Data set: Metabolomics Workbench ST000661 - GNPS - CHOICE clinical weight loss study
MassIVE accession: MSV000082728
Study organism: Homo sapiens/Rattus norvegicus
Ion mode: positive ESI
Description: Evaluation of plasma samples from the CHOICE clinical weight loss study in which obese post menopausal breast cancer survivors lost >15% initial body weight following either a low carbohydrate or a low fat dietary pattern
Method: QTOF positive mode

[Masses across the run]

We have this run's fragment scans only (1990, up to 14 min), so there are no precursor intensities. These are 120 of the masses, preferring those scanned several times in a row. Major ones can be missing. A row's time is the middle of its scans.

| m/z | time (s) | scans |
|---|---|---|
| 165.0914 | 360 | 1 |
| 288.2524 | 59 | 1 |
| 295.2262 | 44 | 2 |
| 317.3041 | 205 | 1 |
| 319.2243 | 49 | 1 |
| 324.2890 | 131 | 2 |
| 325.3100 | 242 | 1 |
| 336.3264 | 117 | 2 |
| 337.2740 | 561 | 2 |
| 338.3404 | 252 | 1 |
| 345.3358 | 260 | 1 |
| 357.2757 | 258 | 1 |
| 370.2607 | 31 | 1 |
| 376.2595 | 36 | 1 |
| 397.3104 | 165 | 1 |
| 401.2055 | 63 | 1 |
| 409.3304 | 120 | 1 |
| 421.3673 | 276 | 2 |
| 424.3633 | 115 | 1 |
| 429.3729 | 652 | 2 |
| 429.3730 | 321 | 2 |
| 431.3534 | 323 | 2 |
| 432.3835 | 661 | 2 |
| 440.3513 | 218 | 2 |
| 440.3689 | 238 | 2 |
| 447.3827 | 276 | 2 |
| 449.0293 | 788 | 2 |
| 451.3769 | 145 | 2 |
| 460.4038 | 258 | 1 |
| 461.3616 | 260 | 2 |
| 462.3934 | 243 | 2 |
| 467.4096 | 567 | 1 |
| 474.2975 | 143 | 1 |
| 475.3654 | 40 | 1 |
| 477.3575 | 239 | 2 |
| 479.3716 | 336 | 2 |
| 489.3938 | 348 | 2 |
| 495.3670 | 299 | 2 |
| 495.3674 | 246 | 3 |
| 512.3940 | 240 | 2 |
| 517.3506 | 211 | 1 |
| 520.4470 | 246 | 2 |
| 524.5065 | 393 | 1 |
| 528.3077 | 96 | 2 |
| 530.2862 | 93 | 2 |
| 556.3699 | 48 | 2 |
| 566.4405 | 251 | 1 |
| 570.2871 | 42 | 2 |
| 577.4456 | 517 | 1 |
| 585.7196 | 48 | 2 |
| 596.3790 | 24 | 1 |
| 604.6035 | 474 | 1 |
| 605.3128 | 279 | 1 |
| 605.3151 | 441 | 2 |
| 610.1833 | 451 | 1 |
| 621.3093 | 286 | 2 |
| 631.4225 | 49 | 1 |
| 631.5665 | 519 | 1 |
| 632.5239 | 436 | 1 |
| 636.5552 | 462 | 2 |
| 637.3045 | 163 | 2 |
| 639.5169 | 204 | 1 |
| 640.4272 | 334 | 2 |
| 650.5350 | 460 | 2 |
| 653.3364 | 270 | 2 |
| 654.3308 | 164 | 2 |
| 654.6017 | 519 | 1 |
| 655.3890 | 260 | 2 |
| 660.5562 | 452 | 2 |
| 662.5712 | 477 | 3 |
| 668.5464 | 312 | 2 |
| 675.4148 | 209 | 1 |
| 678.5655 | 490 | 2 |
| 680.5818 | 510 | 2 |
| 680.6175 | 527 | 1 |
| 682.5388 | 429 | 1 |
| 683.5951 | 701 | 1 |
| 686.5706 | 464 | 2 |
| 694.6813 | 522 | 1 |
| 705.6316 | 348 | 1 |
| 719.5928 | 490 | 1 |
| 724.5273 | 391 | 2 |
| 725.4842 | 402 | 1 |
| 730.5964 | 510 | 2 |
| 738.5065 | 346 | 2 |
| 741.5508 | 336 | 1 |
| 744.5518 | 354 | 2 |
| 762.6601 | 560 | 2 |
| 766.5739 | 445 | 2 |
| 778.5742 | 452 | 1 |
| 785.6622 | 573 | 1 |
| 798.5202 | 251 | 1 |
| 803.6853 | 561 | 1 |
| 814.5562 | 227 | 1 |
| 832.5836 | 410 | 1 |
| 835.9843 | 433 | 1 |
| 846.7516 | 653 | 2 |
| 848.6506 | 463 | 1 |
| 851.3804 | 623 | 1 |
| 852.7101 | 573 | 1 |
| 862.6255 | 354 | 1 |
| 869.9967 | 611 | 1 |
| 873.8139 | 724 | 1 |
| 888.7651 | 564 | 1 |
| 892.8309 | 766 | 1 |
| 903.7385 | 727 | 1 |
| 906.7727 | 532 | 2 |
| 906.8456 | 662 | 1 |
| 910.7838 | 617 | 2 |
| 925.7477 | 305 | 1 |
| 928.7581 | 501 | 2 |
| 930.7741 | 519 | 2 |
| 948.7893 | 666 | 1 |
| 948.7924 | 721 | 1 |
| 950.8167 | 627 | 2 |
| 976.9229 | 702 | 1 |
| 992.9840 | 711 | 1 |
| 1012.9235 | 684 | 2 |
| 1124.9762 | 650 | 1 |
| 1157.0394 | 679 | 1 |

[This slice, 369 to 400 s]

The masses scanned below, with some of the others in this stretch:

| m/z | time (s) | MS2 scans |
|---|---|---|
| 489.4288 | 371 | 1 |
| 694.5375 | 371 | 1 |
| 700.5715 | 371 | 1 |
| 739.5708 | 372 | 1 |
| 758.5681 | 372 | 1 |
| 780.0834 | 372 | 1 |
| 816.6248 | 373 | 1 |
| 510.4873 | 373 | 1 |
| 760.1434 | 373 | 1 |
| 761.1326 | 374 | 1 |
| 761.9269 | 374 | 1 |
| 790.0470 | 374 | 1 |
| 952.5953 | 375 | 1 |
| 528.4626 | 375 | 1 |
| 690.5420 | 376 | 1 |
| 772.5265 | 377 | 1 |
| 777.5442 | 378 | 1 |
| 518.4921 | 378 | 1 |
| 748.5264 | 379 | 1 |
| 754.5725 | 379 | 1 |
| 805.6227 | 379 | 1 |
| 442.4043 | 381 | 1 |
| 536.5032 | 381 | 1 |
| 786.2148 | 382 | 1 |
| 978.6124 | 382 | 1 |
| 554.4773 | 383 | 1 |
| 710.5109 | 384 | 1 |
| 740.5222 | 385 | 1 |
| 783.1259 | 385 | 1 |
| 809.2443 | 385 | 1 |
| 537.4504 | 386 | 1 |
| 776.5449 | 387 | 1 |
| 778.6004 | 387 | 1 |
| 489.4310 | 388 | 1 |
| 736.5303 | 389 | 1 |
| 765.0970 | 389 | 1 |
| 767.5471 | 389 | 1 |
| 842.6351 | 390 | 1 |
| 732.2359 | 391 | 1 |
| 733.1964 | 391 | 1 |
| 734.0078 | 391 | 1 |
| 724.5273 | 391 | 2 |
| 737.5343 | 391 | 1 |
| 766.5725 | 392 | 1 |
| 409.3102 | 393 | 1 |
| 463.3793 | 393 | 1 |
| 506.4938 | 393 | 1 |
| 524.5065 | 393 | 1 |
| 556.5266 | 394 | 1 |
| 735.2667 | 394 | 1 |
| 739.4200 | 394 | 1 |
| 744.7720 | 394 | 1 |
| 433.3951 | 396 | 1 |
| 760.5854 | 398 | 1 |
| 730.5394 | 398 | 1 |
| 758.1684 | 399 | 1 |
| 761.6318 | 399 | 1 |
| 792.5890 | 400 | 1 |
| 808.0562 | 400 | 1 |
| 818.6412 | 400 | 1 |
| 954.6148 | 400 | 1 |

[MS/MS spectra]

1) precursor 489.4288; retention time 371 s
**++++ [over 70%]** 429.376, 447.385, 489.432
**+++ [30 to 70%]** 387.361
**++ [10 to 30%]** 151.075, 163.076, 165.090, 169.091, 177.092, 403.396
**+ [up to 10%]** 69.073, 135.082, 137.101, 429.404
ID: Tentative formulas, best first: C32H57O3+, score 0.85. Top candidate: [M+H]+ of C32H56O3. Under C32H57O3+: peaks explained: 447.385 C29H51O3+, 429.376 C29H49O2+, 403.396 C28H51O+, 387.361 C27H47O+, 177.092 C11H13O2+, 165.090 C10H13O2+, 163.076 C10H11O2+, 151.075 C9H11O2+. Neutral losses: C3H6 to 447.385.

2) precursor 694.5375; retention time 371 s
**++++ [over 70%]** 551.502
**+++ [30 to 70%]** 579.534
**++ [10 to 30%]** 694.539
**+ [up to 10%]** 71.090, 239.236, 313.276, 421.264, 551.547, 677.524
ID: [M+NH4]+ of C37H73O8P; probably 1,2-dipalmitoyl-glycero-3-phosphoethanol, CCCCCCCCCCCCCCCC(=O)OCC(COP(=O)(O)OCC)OC(=O)CCCCCCCCCCCCCCC or a near isomer. (p = 0.71). Likely class: Glycerophospholipids.
Chance of each structure for C37H73O8P [M+NH4]+:
- 0.16 1,2-dipalmitoyl-glycero-3-phosphoethanol, CCCCCCCCCCCCCCCC(=O)OCC(COP(=O)(O)OCC)OC(=O)CCCCCCCCCCCCCCC
- 0.84 not listed
Peak formulas, by exact mass:
- 694.539 C37H77NO8P+ precursor
- 551.502 C35H67O4+

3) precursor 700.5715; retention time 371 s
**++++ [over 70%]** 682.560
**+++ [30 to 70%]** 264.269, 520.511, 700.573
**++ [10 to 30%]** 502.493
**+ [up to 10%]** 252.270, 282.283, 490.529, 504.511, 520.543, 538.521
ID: hexosylceramide; HexCer 18:1;O2/16:0; C40H77NO8; [M+H]+.
Peak formulas, by exact mass:
- 700.573 C40H78NO8+ precursor
- 682.560 C40H76NO7+
- 538.521 C34H68NO3+
- 520.543 C35H70NO+
- 520.511 C34H66NO2+
- 264.269 C18H34N+

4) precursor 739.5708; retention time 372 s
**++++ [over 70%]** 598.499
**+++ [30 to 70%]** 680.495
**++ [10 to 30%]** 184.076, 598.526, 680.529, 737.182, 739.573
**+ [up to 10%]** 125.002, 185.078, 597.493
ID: Likely the lipid SM 35:1;O2 (C40H81N2O6P, [M+Na]+). (p = 0.83).
Peak formulas, by exact mass:
- 739.573 C40H81N2NaO6P+ precursor
- 598.499 C35H69NO4P+
- 184.076 C12H10NO+

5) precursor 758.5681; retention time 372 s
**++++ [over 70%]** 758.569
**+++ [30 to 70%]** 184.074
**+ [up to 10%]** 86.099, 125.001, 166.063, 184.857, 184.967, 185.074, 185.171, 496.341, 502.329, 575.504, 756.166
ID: Level 3: PC 34:2 | C42H80NO8P | [M+H]+.
Peak formulas, by exact mass:
- 758.569 C42H81NO8P+ precursor
- 496.341 C24H51NO7P+
- 184.074 C5H15NO4P+
- 125.001 C2H6O4P+

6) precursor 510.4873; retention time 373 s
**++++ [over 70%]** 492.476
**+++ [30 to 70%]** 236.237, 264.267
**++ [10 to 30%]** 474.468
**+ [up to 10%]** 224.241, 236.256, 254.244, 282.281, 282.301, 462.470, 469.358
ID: Cer 32:1;O2, C32H63NO3, [M+H]+; ceramide by its class-specific fragments.
Peak formulas, by exact mass:
- 492.476 C32H62NO2+
- 474.468 C32H60NO+
- 462.470 C31H60NO+
- 282.281 C18H36NO+
- 236.237 C16H30N+

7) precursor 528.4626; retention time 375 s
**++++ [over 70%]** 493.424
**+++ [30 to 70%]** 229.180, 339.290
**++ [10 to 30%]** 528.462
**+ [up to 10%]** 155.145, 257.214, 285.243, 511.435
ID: Lipid: DG 10:0_18:1 (C31H58O5, [M+NH4]+).
Peak formulas, by exact mass:
- 528.462 C31H62NO5+ precursor
- 511.435 C31H59O5+
- 493.424 C31H57O4+
- 339.290 C21H39O3+
- 285.243 C17H33O3+
- 229.180 C13H25O3+

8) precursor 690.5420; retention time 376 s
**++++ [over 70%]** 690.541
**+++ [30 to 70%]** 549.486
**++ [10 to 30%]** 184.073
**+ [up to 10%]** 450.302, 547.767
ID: Lipid PC O-30:1 (C38H76NO7P, [M+H]+); chains and positions are not fixed. (p = 0.93).
Peak formulas, by exact mass:
- 690.541 C38H77NO7P+ precursor
- 549.486 C35H65O4+
- 184.073 C5H15NO4P+

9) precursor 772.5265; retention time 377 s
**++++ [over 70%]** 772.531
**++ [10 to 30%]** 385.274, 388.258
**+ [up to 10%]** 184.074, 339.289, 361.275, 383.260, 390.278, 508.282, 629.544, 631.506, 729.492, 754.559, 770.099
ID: The ion is C45H75NO7P+. (p = 1.00).
Peak formulas, by exact mass:
- 772.531 C45H75NO7P+ precursor
- 508.282 C27H43NO6P+
- 383.260 C25H35O3+
- 361.275 C23H37O3+
- 339.289 C21H39O3+
- 184.074 C5H15NO4P+

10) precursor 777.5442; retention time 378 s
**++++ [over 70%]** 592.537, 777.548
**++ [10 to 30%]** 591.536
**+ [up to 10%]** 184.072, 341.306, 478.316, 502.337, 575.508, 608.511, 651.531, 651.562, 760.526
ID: Best ion formula, uncertain: C41H79NO10P+. The selected precursor is its M+1 isotope peak. (p = 0.52)

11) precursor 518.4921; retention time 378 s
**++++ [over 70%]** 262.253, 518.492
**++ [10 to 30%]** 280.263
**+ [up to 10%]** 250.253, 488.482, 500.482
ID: The ion is C34H64NO2+. (p = 1.00).
Peak formulas, by exact mass:
- 518.492 C34H64NO2+ precursor
- 500.482 C34H62NO+
- 280.263 C18H34NO+
- 262.253 C18H32N+
- 250.253 C17H32N+

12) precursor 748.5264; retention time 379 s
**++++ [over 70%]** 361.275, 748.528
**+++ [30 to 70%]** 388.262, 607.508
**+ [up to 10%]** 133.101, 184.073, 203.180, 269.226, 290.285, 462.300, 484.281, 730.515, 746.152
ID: Tentatively the lipid PE O-38:7 (C43H74NO7P, [M+H]+). (p = 0.58).
Peak formulas, by exact mass:
- 748.528 C43H75NO7P+ precursor
- 730.515 C43H73NO6P+
- 607.508 C41H67O3+
- 484.281 C25H43NO6P+
- 388.262 C20H39NO4P+
- 361.275 C23H37O3+
- 269.226 C20H29+
- 203.180 C15H23+
- 184.073 C5H15NO4P+

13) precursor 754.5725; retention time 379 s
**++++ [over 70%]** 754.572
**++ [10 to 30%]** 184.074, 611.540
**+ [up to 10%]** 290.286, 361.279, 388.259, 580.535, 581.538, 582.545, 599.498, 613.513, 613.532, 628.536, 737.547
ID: Best ion formula, uncertain: C43H81NO7P+. (p = 0.62).
Peak formulas, by exact mass:
- 754.572 C43H81NO7P+ precursor
- 737.547 C43H78O7P+
- 613.532 C37H74O4P+
- 611.540 C41H71O3+
- 582.545 C36H72NO4+
- 184.074 C5H15NO4P+

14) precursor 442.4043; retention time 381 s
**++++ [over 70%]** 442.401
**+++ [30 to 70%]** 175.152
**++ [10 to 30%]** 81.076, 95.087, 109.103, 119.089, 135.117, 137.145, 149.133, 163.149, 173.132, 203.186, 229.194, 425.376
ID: By mass alone: 163.149 C12H19+, 149.133 C11H17+, 135.117 C10H15+.

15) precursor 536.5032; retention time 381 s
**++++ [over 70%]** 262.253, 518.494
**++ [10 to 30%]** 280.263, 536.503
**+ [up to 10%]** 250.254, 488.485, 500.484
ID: Likely formula C34H65NO3 ([M+H]+, ion C34H66NO3+). (p = 1.00).
Peak formulas, by exact mass:
- 536.503 C34H66NO3+ precursor
- 518.494 C34H64NO2+
- 500.484 C34H62NO+
- 280.263 C18H34NO+
- 262.253 C18H32N+
- 250.254 C17H32N+

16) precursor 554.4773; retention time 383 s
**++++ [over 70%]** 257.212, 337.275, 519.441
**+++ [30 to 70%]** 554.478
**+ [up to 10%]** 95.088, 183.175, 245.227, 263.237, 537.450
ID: Fragments are those of a diacylglycerol. Mass fits DG 12:0_18:2, C33H60O5, as [M+NH4]+.
Peak formulas, by exact mass:
- 554.478 C33H64NO5+ precursor
- 537.450 C33H61O5+
- 519.441 C33H59O4+
- 337.275 C21H37O3+
- 263.237 C18H31O+
- 257.212 C15H29O3+

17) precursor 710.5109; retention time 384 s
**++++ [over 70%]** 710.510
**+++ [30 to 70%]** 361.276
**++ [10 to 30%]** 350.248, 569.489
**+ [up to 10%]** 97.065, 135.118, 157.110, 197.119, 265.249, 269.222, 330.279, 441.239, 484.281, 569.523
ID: Best ion formula, uncertain: C40H73NO7P+.
Peak formulas, by exact mass:
- 710.510 C40H73NO7P+ precursor
- 484.281 C25H43NO6P+
- 361.276 C23H37O3+
- 330.279 C22H36NO+

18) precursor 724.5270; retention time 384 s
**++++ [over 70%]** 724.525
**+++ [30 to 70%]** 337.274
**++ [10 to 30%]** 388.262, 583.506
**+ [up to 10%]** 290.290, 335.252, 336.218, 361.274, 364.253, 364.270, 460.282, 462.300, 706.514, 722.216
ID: Tentatively the lipid PE O-36:5 (C41H74NO7P, [M+H]+). (p = 0.58).
Peak formulas, by exact mass:
- 724.525 C41H75NO7P+ precursor
- 583.506 C39H67O3+
- 460.282 C23H43NO6P+
- 361.274 C23H37O3+
- 337.274 C21H37O3+

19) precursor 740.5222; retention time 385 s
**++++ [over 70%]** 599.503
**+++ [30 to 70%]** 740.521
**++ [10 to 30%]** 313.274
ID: The ion is C41H75NO8P+. (p = 1.00).
Peak formulas, by exact mass:
- 740.521 C41H75NO8P+ precursor
- 599.503 C39H67O4+
- 313.274 C19H37O3+

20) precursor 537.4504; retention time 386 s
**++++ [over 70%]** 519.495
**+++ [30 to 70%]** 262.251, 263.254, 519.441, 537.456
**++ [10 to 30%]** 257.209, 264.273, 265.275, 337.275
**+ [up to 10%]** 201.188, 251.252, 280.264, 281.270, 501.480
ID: Appears at about the same time as scan 16, and together they fit one molecule, C33H60O5, as [M+NH4]+ there and [M+H]+ here. The ion is then C33H61O5+.

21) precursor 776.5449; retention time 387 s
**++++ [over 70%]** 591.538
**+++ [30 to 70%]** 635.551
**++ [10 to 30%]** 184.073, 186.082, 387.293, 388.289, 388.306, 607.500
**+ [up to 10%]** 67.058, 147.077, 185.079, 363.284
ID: Lipid: PS 35:1 (C41H78NO10P, [M+H]+). Sum composition; the individual chains are not resolved.
Peak formulas, by exact mass:
- 635.551 C40H76O3P+
- 591.538 C38H71O4+
- 388.306 C21H42NO5+

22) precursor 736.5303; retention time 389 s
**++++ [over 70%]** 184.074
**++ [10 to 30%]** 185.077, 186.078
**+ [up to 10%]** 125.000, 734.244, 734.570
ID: [M+H]+ of PC O-34:6, C42H74NO7P (rule-based lipid annotation). Sum composition; the individual chains are not resolved.
Peak formulas, by exact mass:
- 184.074 C5H15NO4P+

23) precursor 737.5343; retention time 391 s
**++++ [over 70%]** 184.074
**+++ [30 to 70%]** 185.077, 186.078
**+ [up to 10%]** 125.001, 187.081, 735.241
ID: Tentatively the lipid PC O-34:6 (C42H74NO7P, [M+H]+). The selected precursor is its M+1 isotope peak. (p = 0.62)

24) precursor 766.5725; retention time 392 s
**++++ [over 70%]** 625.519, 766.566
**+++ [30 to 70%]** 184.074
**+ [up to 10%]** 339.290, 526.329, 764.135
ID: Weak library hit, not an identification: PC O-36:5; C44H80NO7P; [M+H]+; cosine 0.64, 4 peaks.

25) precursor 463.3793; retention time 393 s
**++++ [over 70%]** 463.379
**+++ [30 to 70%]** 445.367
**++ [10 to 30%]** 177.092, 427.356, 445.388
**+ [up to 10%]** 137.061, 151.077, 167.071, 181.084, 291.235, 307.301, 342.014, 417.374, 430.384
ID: Tentative formulas, best first: C29H51O4+, score 0.89. Top candidate: [M+H]+ of C29H50O4. Under C29H51O4+: fragment formulas: 445.367 C29H49O3+, 427.356 C29H47O2+, 417.374 C28H49O2+, 307.301 C21H39O+, 177.092 C11H13O2+, 167.071 C9H11O3+. Neutral losses: CH2O2 to 417.374.

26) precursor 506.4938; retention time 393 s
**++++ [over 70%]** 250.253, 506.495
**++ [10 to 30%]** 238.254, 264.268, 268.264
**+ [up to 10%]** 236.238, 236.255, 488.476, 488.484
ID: The ion is C33H64NO2+. (p = 1.00). Likely class: Sphingolipids.
Peak formulas, by exact mass:
- 506.495 C33H64NO2+ precursor
- 488.484 C33H62NO+
- 268.264 C17H34NO+
- 264.268 C18H34N+
- 250.253 C17H32N+
- 238.254 C16H32N+
- 236.238 C16H30N+

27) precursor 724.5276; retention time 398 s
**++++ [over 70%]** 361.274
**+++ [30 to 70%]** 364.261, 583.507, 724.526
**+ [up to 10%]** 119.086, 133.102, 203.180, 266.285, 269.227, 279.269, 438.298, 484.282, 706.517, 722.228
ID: Tentatively the lipid PE O-36:5 (C41H74NO7P, [M+H]+). (p = 0.59).
Peak formulas, by exact mass:
- 724.526 C41H75NO7P+ precursor
- 706.517 C41H73NO6P+
- 583.507 C39H67O3+
- 484.282 C25H43NO6P+
- 364.261 C18H39NO4P+
- 361.274 C23H37O3+
- 279.269 C19H35O+
- 269.227 C20H29+
- 266.285 C18H36N+
- 203.180 C15H23+

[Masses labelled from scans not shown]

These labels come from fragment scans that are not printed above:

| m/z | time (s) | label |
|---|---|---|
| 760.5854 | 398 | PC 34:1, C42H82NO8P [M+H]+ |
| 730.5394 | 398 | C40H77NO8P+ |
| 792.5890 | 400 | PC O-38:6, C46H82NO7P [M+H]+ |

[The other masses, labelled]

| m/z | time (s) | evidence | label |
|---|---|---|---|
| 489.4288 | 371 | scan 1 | unlabelled |
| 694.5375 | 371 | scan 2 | likely 1,2-dipalmitoyl-glycero-3-phosphoethanol or an isomer, C37H73O8P [M+NH4]+ |
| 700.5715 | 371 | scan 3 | HexCer 18:1;O2/16:0, C40H77NO8 [M+H]+ |
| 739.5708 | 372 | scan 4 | likely SM 35:1;O2, C40H81N2O6P [M+Na]+ |
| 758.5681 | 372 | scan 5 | PC 34:2, C42H80NO8P [M+H]+ |
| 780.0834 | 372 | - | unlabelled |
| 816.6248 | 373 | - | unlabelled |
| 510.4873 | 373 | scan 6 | Cer 32:1;O2, C32H63NO3 [M+H]+ |
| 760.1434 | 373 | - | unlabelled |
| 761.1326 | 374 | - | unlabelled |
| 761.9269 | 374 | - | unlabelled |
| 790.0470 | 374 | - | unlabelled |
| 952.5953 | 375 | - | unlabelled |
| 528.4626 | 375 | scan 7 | DG 10:0_18:1, C31H58O5 [M+NH4]+ |
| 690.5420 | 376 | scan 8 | PC O-30:1, C38H76NO7P [M+H]+ |
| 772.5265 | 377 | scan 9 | C45H75NO7P+ |
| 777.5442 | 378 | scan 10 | perhaps an isotope peak of C41H79NO10P+ |
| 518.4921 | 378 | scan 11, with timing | probably [M+H-H2O]+ of the molecule that gives 536.5032 (C34H65NO3) |
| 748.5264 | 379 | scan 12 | tentatively PE O-38:7, C43H74NO7P [M+H]+ |
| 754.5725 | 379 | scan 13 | tentatively C43H81NO7P+ |
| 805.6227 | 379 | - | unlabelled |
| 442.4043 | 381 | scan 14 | unlabelled |
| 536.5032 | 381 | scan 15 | probably C34H65NO3 [M+H]+ |
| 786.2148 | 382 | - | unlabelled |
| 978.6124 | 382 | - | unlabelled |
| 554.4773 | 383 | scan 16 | DG 12:0_18:2, C33H60O5 [M+NH4]+ |
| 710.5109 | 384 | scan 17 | tentatively C40H73NO7P+ |
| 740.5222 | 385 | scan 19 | C41H75NO8P+ |
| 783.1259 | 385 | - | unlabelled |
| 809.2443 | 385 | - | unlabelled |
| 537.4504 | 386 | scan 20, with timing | probably [M+H]+ of the molecule that gives 554.4773 (DG 12:0_18:2) |
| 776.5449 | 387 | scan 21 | PS 35:1, C41H78NO10P [M+H]+ |
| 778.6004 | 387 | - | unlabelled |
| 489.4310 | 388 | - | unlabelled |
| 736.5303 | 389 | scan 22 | PC O-34:6, C42H74NO7P [M+H]+ |
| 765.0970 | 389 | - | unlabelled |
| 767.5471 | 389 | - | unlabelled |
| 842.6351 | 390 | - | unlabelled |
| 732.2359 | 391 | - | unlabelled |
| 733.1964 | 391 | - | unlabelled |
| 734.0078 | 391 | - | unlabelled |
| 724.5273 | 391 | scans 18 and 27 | tentatively PE O-36:5, C41H74NO7P [M+H]+ |
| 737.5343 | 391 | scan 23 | perhaps an isotope peak of C42H75NO7P+ |
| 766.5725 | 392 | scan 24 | unlabelled |
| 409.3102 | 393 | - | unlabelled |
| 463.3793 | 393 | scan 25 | unlabelled |
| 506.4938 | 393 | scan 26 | C33H64NO2+ |
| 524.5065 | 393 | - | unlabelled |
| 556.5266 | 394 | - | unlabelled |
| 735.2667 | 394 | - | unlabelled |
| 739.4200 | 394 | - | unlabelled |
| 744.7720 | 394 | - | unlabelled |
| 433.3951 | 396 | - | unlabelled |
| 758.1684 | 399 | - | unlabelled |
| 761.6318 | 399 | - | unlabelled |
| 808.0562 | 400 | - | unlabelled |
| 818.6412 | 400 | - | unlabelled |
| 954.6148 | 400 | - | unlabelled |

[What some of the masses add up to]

- At 381 s, 2 masses probably come from one molecule, C34H65NO3: 536.5032 [M+H]+ and 518.4921 [M+H-H2O]+.
- At 383 s, 2 masses probably come from one molecule, DG 12:0_18:2 (C33H60O5): 554.4773 [M+NH4]+ and 537.4504 [M+H]+.